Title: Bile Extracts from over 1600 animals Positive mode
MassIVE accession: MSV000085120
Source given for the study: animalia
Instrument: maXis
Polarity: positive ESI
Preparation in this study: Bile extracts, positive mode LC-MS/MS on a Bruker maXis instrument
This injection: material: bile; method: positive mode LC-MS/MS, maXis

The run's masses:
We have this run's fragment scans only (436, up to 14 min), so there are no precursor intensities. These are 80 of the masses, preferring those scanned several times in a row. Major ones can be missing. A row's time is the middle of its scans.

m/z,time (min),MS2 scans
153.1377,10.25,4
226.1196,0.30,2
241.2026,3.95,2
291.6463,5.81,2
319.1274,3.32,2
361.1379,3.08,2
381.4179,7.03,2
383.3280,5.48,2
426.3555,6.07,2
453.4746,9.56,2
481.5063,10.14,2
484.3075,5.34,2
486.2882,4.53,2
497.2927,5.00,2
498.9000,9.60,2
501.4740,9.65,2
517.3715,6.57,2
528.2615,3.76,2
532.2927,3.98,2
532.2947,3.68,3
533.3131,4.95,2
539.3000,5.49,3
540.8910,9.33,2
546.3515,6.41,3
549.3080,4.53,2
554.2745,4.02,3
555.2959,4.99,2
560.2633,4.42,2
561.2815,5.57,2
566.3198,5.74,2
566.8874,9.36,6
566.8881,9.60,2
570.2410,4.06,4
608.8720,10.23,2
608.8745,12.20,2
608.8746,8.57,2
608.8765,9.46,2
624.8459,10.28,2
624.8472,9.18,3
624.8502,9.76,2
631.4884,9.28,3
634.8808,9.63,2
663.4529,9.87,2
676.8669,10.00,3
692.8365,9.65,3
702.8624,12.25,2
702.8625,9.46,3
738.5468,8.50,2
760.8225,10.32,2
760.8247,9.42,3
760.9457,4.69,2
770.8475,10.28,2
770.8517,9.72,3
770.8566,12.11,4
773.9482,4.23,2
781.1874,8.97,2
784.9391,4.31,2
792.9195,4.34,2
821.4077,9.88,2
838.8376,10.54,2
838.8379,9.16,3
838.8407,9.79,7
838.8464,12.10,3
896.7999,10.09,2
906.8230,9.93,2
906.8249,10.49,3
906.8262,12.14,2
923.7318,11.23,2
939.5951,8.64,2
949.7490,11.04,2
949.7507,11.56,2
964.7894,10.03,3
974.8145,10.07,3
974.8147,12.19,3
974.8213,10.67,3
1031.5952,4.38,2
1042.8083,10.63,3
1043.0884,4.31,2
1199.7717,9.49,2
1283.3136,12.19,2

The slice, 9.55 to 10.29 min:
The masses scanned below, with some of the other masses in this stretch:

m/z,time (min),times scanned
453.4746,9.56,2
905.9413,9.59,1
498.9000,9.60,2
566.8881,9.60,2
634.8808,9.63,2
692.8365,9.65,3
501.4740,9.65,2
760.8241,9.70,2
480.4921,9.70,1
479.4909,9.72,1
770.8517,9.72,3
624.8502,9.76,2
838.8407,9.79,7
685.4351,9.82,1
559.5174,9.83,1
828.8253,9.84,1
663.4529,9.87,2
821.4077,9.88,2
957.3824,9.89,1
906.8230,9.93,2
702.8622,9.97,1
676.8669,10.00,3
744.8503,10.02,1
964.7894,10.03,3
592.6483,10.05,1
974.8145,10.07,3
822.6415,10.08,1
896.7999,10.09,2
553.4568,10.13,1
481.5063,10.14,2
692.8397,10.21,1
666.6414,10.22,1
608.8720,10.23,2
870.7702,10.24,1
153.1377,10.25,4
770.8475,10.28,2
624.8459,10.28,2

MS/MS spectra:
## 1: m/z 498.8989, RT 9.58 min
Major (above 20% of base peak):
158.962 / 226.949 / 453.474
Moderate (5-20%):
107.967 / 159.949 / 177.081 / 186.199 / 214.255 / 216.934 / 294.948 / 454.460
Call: Likely salt cluster ion. Estimated probability 0.80.

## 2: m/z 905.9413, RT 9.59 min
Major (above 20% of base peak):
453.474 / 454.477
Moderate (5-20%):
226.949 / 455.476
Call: Ion formula probably C58H121N4O2+. This scan alone may not settle the call. Estimated probability 0.72.
Fragment ions:
- 453.474 C29H61N2O+

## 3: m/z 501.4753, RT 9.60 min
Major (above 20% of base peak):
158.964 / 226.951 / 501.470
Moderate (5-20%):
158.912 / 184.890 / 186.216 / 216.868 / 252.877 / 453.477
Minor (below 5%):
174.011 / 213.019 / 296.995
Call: Ion formula C31H62N2NaO+; adduct and structure open. This ion alone may not settle the call. Some main peaks are unassigned, so the spectrum may be mixed.

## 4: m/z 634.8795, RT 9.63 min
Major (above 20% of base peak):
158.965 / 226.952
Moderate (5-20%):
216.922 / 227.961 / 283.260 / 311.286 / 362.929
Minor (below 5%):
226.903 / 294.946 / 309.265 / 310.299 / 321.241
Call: Likely salt cluster ion. Estimated probability 0.80.

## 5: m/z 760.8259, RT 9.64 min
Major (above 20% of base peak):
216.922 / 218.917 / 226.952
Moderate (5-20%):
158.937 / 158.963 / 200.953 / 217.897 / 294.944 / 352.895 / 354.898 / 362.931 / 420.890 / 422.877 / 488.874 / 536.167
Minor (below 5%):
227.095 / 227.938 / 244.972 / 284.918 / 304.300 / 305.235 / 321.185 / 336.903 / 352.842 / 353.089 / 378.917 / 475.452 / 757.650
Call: Probably not a sample metabolite as such: salt cluster ion, C10H10O20ClNa12+. Estimated probability 0.61.

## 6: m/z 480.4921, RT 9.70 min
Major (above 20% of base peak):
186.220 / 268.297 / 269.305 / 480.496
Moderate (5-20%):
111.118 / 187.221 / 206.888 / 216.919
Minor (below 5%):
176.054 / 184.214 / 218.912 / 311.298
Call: Ion formula probably C31H63N2O+. What was isolated is the M+1 isotope of that ion. Estimated probability 0.51.

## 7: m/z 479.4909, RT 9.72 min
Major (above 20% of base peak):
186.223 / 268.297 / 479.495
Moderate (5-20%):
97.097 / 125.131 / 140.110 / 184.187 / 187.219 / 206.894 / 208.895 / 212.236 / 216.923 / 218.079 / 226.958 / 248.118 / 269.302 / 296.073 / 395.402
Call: Ion formula C31H63N2O+; adduct and structure open. This scan alone may not settle the call.

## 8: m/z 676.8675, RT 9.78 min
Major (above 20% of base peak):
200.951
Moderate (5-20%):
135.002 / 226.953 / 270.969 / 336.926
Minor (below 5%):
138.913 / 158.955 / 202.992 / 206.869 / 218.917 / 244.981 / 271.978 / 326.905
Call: Likely inorganic or metal-containing ion. Estimated probability 0.80.

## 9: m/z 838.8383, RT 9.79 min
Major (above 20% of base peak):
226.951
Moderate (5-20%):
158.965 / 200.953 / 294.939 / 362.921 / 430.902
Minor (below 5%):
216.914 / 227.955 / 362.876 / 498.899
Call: Likely salt cluster ion. Estimated probability 0.89.

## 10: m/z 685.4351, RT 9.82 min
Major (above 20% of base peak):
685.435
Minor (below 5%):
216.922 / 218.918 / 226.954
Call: Ion formula C42H63NaO4P+; adduct and structure open. This ion alone may not settle the call.

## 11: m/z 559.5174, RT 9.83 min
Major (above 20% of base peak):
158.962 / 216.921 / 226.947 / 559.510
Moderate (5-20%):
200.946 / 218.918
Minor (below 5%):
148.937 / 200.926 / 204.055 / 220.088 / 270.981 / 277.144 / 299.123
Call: Likely inorganic or metal-containing ion. Estimated probability 0.80.

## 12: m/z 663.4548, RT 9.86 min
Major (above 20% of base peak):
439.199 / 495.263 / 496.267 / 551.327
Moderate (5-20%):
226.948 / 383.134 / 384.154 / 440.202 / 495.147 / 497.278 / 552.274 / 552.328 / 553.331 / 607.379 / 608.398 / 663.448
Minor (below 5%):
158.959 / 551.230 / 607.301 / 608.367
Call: [M+H]+ of C42H63O4P, probably Tris(2,4-di-tert-butylphenyl)phosphate, CC(C)(C)c1ccc(OP(=O)(Oc2ccc(C(C)(C)C)cc2C(C)(C)C)Oc2ccc(C(C)(C)C)cc2C(C)(C)C)c(C(C)(C)C)c1. Estimated probability 0.82. Class: Organic phosphoric acids and derivatives.
Fragment ions:
- 663.448 precursor
- 551.327 C34H48O4P+ loss of C8H16
- 497.278 C30H42O4P+ loss of C12H22
- 495.263 C30H40O4P+ loss of C12H24
- 439.199 C26H32O4P+
Structure candidates for C42H63O4P [M+H]+, most likely first:
- Tris(2,4-di-tert-butylphenyl)phosphate, CC(C)(C)c1ccc(OP(=O)(Oc2ccc(C(C)(C)C)cc2C(C)(C)C)Oc2ccc(C(C)(C)C)cc2C(C)(C)C)c(C(C)(C)C)c1 0.82
- not listed 0.18

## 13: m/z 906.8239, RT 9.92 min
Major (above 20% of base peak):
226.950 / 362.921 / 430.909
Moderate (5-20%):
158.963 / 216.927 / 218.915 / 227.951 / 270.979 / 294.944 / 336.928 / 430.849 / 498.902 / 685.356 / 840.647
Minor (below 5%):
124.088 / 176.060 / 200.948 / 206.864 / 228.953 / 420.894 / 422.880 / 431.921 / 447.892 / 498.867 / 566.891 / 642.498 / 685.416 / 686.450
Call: Likely salt cluster ion. Estimated probability 0.90.

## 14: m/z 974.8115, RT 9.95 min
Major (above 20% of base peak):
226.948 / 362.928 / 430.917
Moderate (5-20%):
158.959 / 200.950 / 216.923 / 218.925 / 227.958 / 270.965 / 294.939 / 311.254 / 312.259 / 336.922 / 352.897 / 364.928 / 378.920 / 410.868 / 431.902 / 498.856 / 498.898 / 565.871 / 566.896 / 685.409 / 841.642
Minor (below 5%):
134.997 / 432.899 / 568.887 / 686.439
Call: Likely salt cluster ion. Estimated probability 0.65.

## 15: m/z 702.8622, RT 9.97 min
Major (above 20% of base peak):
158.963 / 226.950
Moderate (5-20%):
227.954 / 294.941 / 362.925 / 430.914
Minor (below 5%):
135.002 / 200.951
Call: Likely salt cluster ion. This scan alone may not settle the call. Estimated probability 0.80.

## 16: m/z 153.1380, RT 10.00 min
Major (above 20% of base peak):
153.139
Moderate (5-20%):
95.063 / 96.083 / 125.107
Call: Ion formula C9H17N2+; adduct and structure open. Estimated probability 1.00. Class: Azepanes.
Fragment ions:
- 153.139 precursor
- 125.107 C7H13N2+ loss of C2H4

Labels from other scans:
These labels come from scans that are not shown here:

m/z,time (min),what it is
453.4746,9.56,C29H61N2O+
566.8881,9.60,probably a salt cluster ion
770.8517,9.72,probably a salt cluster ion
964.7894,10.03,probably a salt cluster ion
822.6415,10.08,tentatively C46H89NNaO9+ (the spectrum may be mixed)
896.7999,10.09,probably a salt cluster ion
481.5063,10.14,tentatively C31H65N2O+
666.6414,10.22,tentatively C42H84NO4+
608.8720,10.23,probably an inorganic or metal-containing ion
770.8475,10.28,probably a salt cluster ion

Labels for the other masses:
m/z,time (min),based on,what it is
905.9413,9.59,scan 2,tentatively C58H121N4O2+
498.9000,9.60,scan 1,probably a salt cluster ion
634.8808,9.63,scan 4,probably a salt cluster ion
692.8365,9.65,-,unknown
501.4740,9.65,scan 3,probably C31H62N2NaO+ (the spectrum may be mixed)
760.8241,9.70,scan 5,probably a salt cluster ion
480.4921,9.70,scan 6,perhaps an isotope peak of C31H63N2O+
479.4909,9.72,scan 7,probably C31H63N2O+
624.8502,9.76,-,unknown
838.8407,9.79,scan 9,probably a salt cluster ion
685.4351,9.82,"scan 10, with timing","probably [M+Na]+ of the molecule that gives 663.4529 (likely Tris(2,4-di-tert-butylphenyl)phosphate), usually a lab contaminant"
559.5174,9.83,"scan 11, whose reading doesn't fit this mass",unknown
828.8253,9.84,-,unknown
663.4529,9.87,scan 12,"likely Tris(2,4-di-tert-butylphenyl)phosphate, C42H63O4P [M+H]+, usually a lab contaminant"
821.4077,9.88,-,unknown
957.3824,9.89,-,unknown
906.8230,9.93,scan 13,probably a salt cluster ion
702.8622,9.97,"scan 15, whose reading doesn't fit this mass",unknown
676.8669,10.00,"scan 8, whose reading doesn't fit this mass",unknown
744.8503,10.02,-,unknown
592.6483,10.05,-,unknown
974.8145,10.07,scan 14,probably a salt cluster ion
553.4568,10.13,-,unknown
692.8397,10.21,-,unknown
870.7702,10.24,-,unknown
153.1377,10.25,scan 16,C9H17N2+
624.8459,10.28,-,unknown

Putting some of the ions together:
- At 9.87 min, 2 masses probably come from one molecule, likely Tris(2,4-di-tert-butylphenyl)phosphate (C42H63O4P), usually a lab contaminant: 663.4529 [M+H]+ and 685.4351 [M+Na]+.